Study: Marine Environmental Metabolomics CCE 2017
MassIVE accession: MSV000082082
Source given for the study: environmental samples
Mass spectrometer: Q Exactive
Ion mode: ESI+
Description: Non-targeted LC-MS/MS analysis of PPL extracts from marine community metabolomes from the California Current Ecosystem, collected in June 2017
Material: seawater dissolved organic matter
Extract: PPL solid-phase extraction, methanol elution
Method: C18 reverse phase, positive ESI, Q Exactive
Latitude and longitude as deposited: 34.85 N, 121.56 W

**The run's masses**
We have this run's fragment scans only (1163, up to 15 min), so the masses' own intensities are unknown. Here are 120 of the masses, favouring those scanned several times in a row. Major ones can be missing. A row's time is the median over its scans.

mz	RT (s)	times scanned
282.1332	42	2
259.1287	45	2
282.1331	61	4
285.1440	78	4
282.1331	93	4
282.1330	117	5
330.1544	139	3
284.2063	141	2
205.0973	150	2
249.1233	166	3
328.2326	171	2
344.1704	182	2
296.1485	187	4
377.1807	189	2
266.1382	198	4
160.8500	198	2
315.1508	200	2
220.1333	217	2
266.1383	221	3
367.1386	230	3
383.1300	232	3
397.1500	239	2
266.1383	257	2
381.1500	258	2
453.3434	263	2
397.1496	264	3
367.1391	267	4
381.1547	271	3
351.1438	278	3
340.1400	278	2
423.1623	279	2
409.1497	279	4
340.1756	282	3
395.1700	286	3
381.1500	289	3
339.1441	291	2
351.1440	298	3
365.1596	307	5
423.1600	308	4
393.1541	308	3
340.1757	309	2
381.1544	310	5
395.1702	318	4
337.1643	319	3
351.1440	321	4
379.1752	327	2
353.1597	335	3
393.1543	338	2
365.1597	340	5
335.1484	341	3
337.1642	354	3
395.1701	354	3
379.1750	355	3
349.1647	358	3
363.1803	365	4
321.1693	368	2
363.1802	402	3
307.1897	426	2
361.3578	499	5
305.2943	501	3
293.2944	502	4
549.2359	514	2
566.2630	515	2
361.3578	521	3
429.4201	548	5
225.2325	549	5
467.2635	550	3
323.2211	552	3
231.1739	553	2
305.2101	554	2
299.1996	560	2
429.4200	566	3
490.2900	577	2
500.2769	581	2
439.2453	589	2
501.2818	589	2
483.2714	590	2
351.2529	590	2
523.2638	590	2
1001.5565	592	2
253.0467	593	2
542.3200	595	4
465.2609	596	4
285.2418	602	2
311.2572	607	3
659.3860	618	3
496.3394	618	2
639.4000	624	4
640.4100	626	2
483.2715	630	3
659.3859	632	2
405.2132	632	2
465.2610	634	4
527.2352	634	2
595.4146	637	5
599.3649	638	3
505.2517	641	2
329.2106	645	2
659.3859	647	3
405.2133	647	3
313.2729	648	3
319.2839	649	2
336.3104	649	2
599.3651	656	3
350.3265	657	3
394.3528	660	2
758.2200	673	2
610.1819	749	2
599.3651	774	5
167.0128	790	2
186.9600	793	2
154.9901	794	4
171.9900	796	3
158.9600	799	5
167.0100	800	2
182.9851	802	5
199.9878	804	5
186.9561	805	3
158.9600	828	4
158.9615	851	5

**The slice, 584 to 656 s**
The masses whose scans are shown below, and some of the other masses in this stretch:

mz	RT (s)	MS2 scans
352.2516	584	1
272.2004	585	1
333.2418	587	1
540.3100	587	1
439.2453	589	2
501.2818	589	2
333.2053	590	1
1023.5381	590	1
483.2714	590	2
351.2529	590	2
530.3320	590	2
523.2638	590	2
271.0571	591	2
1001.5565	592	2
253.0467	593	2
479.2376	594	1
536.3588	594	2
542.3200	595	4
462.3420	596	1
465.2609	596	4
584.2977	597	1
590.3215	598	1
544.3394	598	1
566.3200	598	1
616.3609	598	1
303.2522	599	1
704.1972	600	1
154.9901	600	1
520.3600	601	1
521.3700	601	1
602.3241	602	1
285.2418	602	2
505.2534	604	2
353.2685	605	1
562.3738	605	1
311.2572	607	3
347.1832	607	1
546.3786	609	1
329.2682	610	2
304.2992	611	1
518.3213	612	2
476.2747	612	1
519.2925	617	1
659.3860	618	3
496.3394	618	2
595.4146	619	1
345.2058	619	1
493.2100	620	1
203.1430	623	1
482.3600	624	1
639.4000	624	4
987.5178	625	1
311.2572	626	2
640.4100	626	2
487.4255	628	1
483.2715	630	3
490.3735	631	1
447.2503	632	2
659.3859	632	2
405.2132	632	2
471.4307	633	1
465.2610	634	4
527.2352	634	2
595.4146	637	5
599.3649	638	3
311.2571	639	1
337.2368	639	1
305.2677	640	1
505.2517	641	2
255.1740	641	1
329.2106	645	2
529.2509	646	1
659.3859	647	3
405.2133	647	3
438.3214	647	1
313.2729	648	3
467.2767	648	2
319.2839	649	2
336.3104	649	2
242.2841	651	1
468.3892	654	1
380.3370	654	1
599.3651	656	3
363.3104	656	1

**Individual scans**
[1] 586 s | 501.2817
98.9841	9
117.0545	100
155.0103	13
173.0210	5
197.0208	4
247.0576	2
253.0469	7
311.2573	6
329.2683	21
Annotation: A weak lead: LPG 16:0;O, C22H45O10P, [M+H]+. (p = 0.63).
Peak assignments:
  329.2683 C19H37O4+
  311.2573 C19H35O3+
  253.0469 C8H14O7P+
  197.0208 C5H10O6P+
  173.0210 C3H10O6P+
  155.0103 C3H8O5P+
  117.0545 C5H9O3+
  98.9841 H4O4P+

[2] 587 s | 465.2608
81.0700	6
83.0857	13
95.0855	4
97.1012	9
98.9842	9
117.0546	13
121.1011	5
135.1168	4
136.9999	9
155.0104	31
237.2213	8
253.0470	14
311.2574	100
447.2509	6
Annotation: Ion formula probably C22H42O8P+. (p = 0.81).
Peak assignments:
  447.2509 C22H40O7P+ (H2O lost)
  311.2574 C19H35O3+
  253.0470 C8H14O7P+
  237.2213 C16H29O+
  155.0104 C3H8O5P+
  136.9999 C3H6O4P+
  121.1011 C9H13+
  117.0546 C5H9O3+
  98.9842 H4O4P+
  97.1012 C7H13+
  95.0855 C7H11+
  83.0857 C6H11+
  81.0700 C6H9+

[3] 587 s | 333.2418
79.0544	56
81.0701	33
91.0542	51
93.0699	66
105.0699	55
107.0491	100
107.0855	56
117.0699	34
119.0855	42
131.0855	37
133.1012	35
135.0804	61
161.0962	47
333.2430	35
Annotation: Ion formula C21H33O3+; adduct and structure open. (p = 1.00).
Peak assignments:
  333.2430 C21H33O3+ precursor
  161.0962 C11H13O+
  135.0804 C9H11O+
  133.1012 C10H13+
  131.0855 C10H11+
  119.0855 C9H11+
  117.0699 C9H9+
  107.0855 C8H11+
  107.0491 C7H7O+
  105.0699 C8H9+
  93.0699 C7H9+
  91.0542 C7H7+
  81.0701 C6H9+
  79.0544 C6H7+

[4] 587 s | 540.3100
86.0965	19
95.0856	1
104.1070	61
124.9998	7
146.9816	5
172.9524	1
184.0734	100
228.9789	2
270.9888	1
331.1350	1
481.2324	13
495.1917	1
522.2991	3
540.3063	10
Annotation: Small ions: 104.1070 C5H14NO+, 86.0965 C5H12N+. Possible markers: 104.1070 (choline). No formula scored well. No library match.

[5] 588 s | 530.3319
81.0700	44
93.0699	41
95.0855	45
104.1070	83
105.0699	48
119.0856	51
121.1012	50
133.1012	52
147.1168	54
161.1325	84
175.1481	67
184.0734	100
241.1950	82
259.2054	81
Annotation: Small ions: 161.1325 C12H17+, 147.1168 C11H15+, 133.1012 C10H13+, 121.1012 C9H13+, 119.0856 C9H11+, 105.0699 C8H9+, 104.1070 C5H14NO+, 95.0855 C7H11+, 93.0699 C7H9+, 81.0700 C6H9+. Possible markers: 104.1070 (choline). No formula scored well. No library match.

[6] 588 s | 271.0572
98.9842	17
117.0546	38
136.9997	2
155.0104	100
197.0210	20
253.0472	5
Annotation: Ranked ion formulas (unconfirmed): C8H16O8P+ 0.75; C13H12NaO5+ 0.22. Assuming C8H16O8P+: fragment formulas: 253.0472 C8H14O7P+, 197.0210 C5H10O6P+, 155.0104 C3H8O5P+, 117.0546 C5H9O3+, 98.9842 H4O4P+. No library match.

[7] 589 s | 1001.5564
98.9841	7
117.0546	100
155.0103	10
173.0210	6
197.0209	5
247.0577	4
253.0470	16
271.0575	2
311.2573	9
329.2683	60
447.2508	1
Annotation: Comes out with scan 1, and the two masses fit one molecule, C22H45O10P, as [M+H]+ there and [2M+H]+ here. The ion is then C44H91O20P2+.
Peak assignments:
  329.2683 C19H37O4+
  311.2573 C19H35O3+
  253.0470 C8H14O7P+
  247.0577 C6H16O8P+
  197.0209 C5H10O6P+
  173.0210 C3H10O6P+
  155.0103 C3H8O5P+
  117.0546 C5H9O3+
  98.9841 H4O4P+

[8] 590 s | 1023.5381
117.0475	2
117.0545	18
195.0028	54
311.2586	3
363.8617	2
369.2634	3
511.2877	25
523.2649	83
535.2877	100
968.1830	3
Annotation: Comes out with scan 1, and together they fit one molecule, C22H45O10P, as [M+H]+ there and [2M+Na]+ here. The ion is then C44H90NaO20P2+.

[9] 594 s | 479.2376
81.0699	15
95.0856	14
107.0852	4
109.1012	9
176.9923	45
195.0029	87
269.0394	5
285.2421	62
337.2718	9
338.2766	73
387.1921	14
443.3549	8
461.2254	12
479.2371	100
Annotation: Probably LPG 14:0, C20H41O9P, as [M+Na]+. (p = 0.78).
Peak assignments:
  479.2371 C20H41NaO9P+ precursor
  337.2718 C19H38NaO3+
  285.2421 C17H33O3+
  269.0394 C6H15NaO8P+
  195.0029 C3H9NaO6P+
  176.9923 C3H7NaO5P+
  109.1012 C8H13+
  107.0852 C8H11+
  95.0856 C7H11+
  81.0699 C6H9+

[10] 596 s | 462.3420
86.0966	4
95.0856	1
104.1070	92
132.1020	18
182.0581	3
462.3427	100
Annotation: [M+H]+ of C24H47NO7; a weak lead is LDGCC 14:0, CCCCCCCCCCCCCC(=O)OCC(O)COC(OCC[N+](C)(C)C)C(=O)[O-] or something close to it. (p = 0.63).
Peak assignments:
  462.3427 C24H48NO7+ precursor
  132.1020 C6H14NO2+
  104.1070 C5H14NO+

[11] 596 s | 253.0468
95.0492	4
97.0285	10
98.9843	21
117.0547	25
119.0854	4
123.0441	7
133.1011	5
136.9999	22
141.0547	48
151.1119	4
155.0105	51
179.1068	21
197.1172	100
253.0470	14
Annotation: Small ions: 141.0547 C7H9O3+, 123.0441 C7H7O2+, 117.0547 C5H9O3+, 97.0285 C5H5O2+. No formula scored well. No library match.

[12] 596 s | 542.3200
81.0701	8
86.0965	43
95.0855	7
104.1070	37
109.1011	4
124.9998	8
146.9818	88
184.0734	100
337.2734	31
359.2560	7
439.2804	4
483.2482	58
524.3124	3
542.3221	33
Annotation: Ion formula C26H50NNaO7P+; adduct and structure open. (p = 0.98). Class: Glycerophospholipids.
Peak assignments:
  542.3221 C26H50NNaO7P+ precursor
  483.2482 C23H41NaO7P+ (C3H9N lost)
  359.2560 C21H36NaO3+
  337.2734 C21H37O3+
  146.9818 C2H5NaO4P+
  104.1070 C5H14NO+
  95.0855 C7H11+
  86.0965 C5H12N+
  81.0701 C6H9+

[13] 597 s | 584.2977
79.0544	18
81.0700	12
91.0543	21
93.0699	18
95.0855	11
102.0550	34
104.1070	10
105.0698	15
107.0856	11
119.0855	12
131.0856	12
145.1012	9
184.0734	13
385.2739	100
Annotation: Ion formula probably C29H47NO9P+. (p = 0.82).
Peak assignments:
  385.2739 C25H37O3+
  184.0734 C5H15NO4P+
  131.0856 C10H11+
  119.0855 C9H11+
  107.0856 C8H11+
  105.0698 C8H9+
  104.1070 C5H14NO+
  102.0550 C4H8NO2+
  95.0855 C7H11+
  93.0699 C7H9+
  91.0543 C7H7+
  81.0700 C6H9+
  79.0544 C6H7+

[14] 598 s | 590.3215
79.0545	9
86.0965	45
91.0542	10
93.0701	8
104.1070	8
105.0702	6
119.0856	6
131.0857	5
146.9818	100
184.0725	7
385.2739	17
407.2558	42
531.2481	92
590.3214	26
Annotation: A weak lead: LPC 22:6, C30H50NO7P, [M+Na]+. (p = 0.60).
Peak assignments:
  590.3214 C30H50NNaO7P+ precursor
  531.2481 C27H41NaO7P+ (C3H9N lost)
  385.2739 C25H37O3+
  146.9818 C2H5NaO4P+
  131.0857 C10H11+
  119.0856 C9H11+
  105.0702 C8H9+
  104.1070 C5H14NO+
  93.0701 C7H9+
  91.0542 C7H7+
  86.0965 C5H12N+
  79.0545 C6H7+

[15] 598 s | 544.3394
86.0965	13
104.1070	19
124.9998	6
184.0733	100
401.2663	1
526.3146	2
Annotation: Fragments are those of a lysophosphatidylcholine. Mass fits LPC 20:4, C28H50NO7P, as [M+H]+.
Peak assignments:
  184.0733 C5H15NO4P+
  124.9998 C2H6O4P+
  104.1070 C5H14NO+
  86.0965 C5H12N+

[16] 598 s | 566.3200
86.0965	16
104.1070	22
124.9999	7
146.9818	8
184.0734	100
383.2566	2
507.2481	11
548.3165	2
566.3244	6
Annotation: Elutes with scan 15, and together they fit one molecule, C28H50NO7P, as [M+H]+ there and [M+Na]+ here. So this ion is probably C28H50NNaO7P+.
Peak assignments:
  566.3244 C28H50NNaO7P+ precursor
  507.2481 C25H41NaO7P+ (C3H9N lost)
  146.9818 C2H5NaO4P+
  104.1070 C5H14NO+
  86.0965 C5H12N+

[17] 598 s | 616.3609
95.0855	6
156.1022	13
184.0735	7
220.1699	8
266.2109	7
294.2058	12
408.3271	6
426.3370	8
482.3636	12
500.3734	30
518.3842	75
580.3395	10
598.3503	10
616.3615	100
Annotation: Neutral losses: H2O to 598.3503, 2 H2O to 580.3395, H3PO4 to 518.3842. Small ions: 156.1022 C8H14NO2+, 95.0855 C7H11+. Ranked ion formulas (unconfirmed): C33H55KNO7+ 0.34. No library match.

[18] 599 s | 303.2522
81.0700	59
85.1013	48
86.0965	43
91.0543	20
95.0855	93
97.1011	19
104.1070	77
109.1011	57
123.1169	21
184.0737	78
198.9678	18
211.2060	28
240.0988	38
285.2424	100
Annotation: Neutral losses: H2O to 285.2424. Small ions: 97.1011 C7H13+, 95.0855 C7H11+, 91.0543 C7H7+, 86.0965 C5H12N+, 85.1013 C6H13+, 81.0700 C6H9+. Possible markers: 91.0543 (benzyl or tropylium). No formula scored well. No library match.

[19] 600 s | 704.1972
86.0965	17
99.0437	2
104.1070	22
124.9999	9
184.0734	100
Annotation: Small ions: 104.1070 C5H14NO+, 86.0965 C5H12N+. Possible markers: 104.1070 (choline). Ranked ion formulas (unconfirmed): C34H35NNaO14+ 0.08. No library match.

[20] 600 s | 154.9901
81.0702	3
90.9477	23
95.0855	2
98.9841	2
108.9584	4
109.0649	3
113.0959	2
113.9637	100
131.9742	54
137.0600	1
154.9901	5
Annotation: Likely inorganic or metal-containing ion. (p = 0.80)

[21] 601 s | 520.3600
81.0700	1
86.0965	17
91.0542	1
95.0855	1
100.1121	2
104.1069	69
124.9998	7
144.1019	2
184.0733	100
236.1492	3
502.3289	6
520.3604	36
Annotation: Small ions: 104.1069 C5H14NO+, 86.0965 C5H12N+. Possible markers: 104.1069 (choline). Ranked ion formulas (unconfirmed): C28H51NNaO6+ 0.20. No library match.

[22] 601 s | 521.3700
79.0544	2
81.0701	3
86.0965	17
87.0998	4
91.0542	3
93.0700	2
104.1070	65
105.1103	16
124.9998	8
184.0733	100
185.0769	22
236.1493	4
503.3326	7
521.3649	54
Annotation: Small ions: 104.1070 C5H14NO+, 86.0965 C5H12N+. Possible markers: 104.1070 (choline). No formula scored well. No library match.

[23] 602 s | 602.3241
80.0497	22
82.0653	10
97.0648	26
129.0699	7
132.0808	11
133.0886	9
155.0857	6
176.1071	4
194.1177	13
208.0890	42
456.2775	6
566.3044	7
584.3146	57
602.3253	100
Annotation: Neutral losses: H2O to 584.3146, 2 H2O to 566.3044. Ranked ion formulas (unconfirmed): C33H49NO7P+ 0.83; C34H49ClNO6+ 0.09. The first would be C33H48NO7P as [M+H]+. Assuming C33H49NO7P+: fragments: 584.3146 C33H47NO6P+, 566.3044 C33H45NO5P+, 194.1177 C11H16NO2+, 176.1071 C11H14NO+, 155.0857 C12H11+, 132.0808 C9H10N+, 129.0699 C10H9+, 97.0648 C6H9O+, 82.0653 C5H8N+, 80.0497 C5H6N+. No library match.

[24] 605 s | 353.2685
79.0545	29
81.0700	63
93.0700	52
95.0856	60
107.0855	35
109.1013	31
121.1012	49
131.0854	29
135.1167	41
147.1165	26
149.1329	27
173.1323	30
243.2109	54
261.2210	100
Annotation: Ion formula C21H37O4+; adduct and structure open. (p = 1.00).
Peak assignments:
  261.2210 C18H29O+ (C3H8O3 lost)
  243.2109 C18H27+
  173.1323 C13H17+
  149.1329 C11H17+
  147.1165 C11H15+
  135.1167 C10H15+
  131.0854 C10H11+
  121.1012 C9H13+
  109.1013 C8H13+
  107.0855 C8H11+
  95.0856 C7H11+
  93.0700 C7H9+
  81.0700 C6H9+
  79.0545 C6H7+

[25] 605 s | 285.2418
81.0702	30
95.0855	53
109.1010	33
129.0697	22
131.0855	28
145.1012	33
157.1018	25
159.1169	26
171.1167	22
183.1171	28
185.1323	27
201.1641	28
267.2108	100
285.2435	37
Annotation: Ion formula C17H33O3+; adduct and structure open. A better scan would help confirm this.

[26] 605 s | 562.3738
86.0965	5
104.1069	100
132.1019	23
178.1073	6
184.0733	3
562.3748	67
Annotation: [M+H]+ of C32H51NO7; a weak lead is LDGCC 22:6, CCC=CCC=CCC=CCC=CCC=CCC=CCCC(=O)OCC(O)COC(OCC[N+](C)(C)C)C(=O)[O-] or something close to it. (p = 0.66). Class: Glycerolipids.
Peak assignments:
  562.3748 C32H52NO7+ precursor
  178.1073 C7H16NO4+
  132.1019 C6H14NO2+
  104.1069 C5H14NO+
  86.0965 C5H12N+

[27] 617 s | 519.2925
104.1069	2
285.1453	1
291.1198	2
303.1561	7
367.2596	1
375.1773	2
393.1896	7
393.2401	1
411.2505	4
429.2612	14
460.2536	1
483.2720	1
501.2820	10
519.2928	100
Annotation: Ion C27H44NaO8+, likely [M+Na]+ of C27H44O8; structure open. (p = 0.98).
Peak assignments:
  519.2928 C27H44NaO8+ precursor
  501.2820 C27H42NaO7+ (H2O lost)
  429.2612 C24H38NaO5+ (C3H6O3 lost)
  411.2505 C24H36NaO4+
  375.1773 C19H28NaO6+
  367.2596 C23H36NaO2+
  303.1561 C16H24NaO4+
  291.1198 C14H20NaO5+
  285.1453 C16H22NaO3+

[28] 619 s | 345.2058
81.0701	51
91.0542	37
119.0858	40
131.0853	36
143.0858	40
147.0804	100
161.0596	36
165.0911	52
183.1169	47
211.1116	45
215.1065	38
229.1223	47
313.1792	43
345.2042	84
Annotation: Ion formula C21H29O4+; adduct and structure open. (p = 1.00).
Peak assignments:
  345.2042 C21H29O4+ precursor
  313.1792 C20H25O3+ (CH4O lost)
  229.1223 C15H17O2+
  215.1065 C14H15O2+
  211.1116 C15H15O+
  183.1169 C14H15+
  165.0911 C10H13O2+
  161.0596 C10H9O2+
  147.0804 C10H11O+
  143.0858 C11H11+
  131.0853 C10H11+
  119.0858 C9H11+
  91.0542 C7H7+
  81.0701 C6H9+

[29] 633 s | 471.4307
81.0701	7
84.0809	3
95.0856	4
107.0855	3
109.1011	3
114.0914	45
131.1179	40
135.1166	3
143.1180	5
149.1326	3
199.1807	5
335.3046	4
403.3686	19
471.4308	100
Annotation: Ion C31H55N2O+, likely [M+H]+ of C31H54N2O; structure open. (p = 0.97). Class: Prenol lipids.
Possible structures for C31H54N2O [M+H]+ (probability):
  CC(=O)NCCCCN(CC=C(C)C)CC=C(C)CCC=C(C)CCC=C(C)CCC=C(C)C (in silico): 0.10
  none of these: 0.90
Peak assignments:
  471.4308 C31H55N2O+ precursor
  403.3686 C26H47N2O+ (C5H8 lost)
  335.3046 C21H39N2O+
  199.1807 C11H23N2O+
  149.1326 C11H17+
  143.1180 C7H15N2O+
  135.1166 C10H15+
  131.1179 C6H15N2O+
  114.0914 C6H12NO+
  109.1011 C8H13+
  107.0855 C8H11+
  95.0856 C7H11+
  84.0809 C5H10N+
  81.0701 C6H9+

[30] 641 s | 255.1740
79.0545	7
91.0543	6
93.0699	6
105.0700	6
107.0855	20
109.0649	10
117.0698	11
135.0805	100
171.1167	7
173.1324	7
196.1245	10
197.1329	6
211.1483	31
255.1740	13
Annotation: Ion formula C18H23O+; adduct and structure open. (p = 0.99).
Peak assignments:
  255.1740 C18H23O+ precursor
  211.1483 C16H19+ (C2H4O lost)
  197.1329 C15H17+ (C3H6O lost)
  173.1324 C13H17+ (C5H6O lost)
  171.1167 C13H15+ (C5H8O lost)
  135.0805 C9H11O+
  117.0698 C9H9+
  109.0649 C7H9O+
  107.0855 C8H11+
  105.0700 C8H9+
  93.0699 C7H9+
  91.0543 C7H7+
  79.0545 C6H7+

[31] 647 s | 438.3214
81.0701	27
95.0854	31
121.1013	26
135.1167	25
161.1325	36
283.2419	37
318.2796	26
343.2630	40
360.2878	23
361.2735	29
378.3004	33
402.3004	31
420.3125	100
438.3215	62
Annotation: Ion formula C25H44NO5+; adduct and structure open. (p = 0.99).
Peak assignments:
  438.3215 C25H44NO5+ precursor
  420.3125 C25H42NO4+ (H2O lost)
  402.3004 C25H40NO3+ (2 H2O lost)
  378.3004 C23H40NO3+ (C2H4O2 lost)
  361.2735 C23H37O3+ (C2H7NO2 lost)
  343.2630 C23H35O2+
  318.2796 C21H36NO+
  161.1325 C12H17+
  135.1167 C10H15+
  121.1013 C9H13+
  95.0854 C7H11+
  81.0701 C6H9+

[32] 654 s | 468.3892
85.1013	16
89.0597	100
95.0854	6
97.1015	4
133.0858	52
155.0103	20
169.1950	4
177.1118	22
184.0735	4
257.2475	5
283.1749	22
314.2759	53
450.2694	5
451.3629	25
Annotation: Ion C24H54NO7+, likely [M+NH4]+ of C24H50O7; structure open. (p = 0.94). Class: Organooxygen compounds.
Possible structures for C24H50O7 [M+NH4]+ (probability):
  Hexaethylene glycol monododecyl ether, CCCCCCCCCCCCOCCOCCOCCOCCOCCOCCO: 0.46
  none of these: 0.54
Peak assignments:
  451.3629 C24H51O7+ (NH3 lost)
  283.1749 C12H27O7+
  257.2475 C16H33O2+
  169.1950 C12H25+
  97.1015 C7H13+
  95.0854 C7H11+
  85.1013 C6H13+

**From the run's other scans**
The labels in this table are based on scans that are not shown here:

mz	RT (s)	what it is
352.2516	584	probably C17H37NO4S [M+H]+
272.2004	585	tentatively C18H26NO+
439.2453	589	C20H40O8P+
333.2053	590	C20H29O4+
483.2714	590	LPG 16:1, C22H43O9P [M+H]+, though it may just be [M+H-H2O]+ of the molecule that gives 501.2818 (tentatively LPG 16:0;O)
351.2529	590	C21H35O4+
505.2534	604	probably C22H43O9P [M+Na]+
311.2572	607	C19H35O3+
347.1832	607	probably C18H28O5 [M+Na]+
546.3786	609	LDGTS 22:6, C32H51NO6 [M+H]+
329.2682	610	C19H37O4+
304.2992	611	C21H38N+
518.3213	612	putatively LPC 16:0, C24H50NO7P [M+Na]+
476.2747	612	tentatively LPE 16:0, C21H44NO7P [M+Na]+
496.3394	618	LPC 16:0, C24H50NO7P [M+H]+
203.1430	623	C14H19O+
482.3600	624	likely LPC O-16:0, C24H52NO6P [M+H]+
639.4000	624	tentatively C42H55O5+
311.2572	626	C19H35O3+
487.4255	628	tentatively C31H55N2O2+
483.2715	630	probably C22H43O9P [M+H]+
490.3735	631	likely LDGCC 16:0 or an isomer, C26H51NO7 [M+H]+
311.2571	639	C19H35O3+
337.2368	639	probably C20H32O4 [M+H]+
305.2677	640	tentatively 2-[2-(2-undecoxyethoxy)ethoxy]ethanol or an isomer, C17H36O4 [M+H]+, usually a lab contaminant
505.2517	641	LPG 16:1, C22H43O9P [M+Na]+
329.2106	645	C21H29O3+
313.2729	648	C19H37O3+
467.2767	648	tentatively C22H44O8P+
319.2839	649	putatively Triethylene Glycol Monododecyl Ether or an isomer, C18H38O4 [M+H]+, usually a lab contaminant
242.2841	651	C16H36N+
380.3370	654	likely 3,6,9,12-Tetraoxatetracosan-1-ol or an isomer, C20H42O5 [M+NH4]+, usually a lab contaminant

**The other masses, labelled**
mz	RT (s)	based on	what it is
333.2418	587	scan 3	C21H33O3+
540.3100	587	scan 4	unknown
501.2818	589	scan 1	tentatively LPG 16:0;O, C22H45O10P [M+H]+
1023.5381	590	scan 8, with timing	probably [2M+Na]+ of the molecule that gives 501.2818 (tentatively LPG 16:0;O)
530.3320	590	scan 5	unknown
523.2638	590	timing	probably [M+Na]+ of the molecule that gives 501.2818 (tentatively LPG 16:0;O)
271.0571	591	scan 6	unknown
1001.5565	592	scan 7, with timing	probably [2M+H]+ of the molecule that gives 501.2818 (tentatively LPG 16:0;O)
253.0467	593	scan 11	unknown
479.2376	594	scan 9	likely LPG 14:0, C20H41O9P [M+Na]+
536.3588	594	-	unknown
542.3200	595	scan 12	C26H50NNaO7P+
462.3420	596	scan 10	tentatively LDGCC 14:0 or an isomer, C24H47NO7 [M+H]+
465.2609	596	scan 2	tentatively C22H42O8P+
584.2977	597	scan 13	tentatively C29H47NO9P+
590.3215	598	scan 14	tentatively LPC 22:6, C30H50NO7P [M+Na]+
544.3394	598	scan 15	LPC 20:4, C28H50NO7P [M+H]+
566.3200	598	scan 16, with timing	probably [M+Na]+ of the molecule that gives 544.3394 (LPC 20:4)
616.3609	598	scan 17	unknown
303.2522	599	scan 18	unknown
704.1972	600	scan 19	unknown
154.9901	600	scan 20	probably an inorganic or metal-containing ion
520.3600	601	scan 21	unknown
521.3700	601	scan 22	unknown
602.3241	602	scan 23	unknown
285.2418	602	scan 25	probably C17H33O3+
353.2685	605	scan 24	C21H37O4+
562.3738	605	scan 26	tentatively LDGCC 22:6 or an isomer, C32H51NO7 [M+H]+
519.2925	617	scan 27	probably C27H44O8 [M+Na]+
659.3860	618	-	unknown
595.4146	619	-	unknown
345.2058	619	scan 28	C21H29O4+
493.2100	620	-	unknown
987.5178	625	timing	probably [2M+Na]+ of the molecule that gives 483.2715 (C22H43O9P)
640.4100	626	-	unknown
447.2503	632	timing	probably [M+H-2H2O]+ of the molecule that gives 483.2715 (C22H43O9P)
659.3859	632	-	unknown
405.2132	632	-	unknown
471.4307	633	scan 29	probably C31H54N2O [M+H]+
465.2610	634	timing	probably [M+H-H2O]+ of the molecule that gives 483.2715 (C22H43O9P)
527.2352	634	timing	probably [M+2Na-H]+ of the molecule that gives 483.2715 (C22H43O9P)
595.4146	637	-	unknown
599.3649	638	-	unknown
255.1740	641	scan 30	C18H23O+
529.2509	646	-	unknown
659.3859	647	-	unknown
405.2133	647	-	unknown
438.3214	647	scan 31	C25H44NO5+
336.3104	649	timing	probably [M+NH4]+ of the molecule that gives 319.2839 (putatively Triethylene Glycol Monododecyl Ether or an isomer), usually a lab contaminant
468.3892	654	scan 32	probably C24H50O7 [M+NH4]+
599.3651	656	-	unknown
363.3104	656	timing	probably [M+H]+ of the molecule that gives 380.3370 (likely 3,6,9,12-Tetraoxatetracosan-1-ol or an isomer), usually a lab contaminant

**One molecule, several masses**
- At 589 s, 4 masses probably come from one molecule, tentatively LPG 16:0;O (C22H45O10P): 501.2818 [M+H]+, 523.2638 [M+Na]+, 1001.5565 [2M+H]+ and 1023.5381 [2M+Na]+.
- At 598 s, 2 masses probably come from one molecule, LPC 20:4 (C28H50NO7P): 544.3394 [M+H]+ and 566.3200 [M+Na]+.
- At 630 s, 5 masses probably come from one molecule, C22H43O9P: 483.2715 [M+H]+, 465.2610 [M+H-H2O]+, 447.2503 [M+H-2H2O]+, 527.2352 [M+2Na-H]+ and 987.5178 [2M+Na]+.
- At 649 s, 2 masses probably come from one molecule, putatively Triethylene Glycol Monododecyl Ether or an isomer (C18H38O4), usually a lab contaminant: 319.2839 [M+H]+ and 336.3104 [M+NH4]+.
- At 654 s, 2 masses probably come from one molecule, likely 3,6,9,12-Tetraoxatetracosan-1-ol or an isomer (C20H42O5), usually a lab contaminant: 380.3370 [M+NH4]+ and 363.3104 [M+H]+.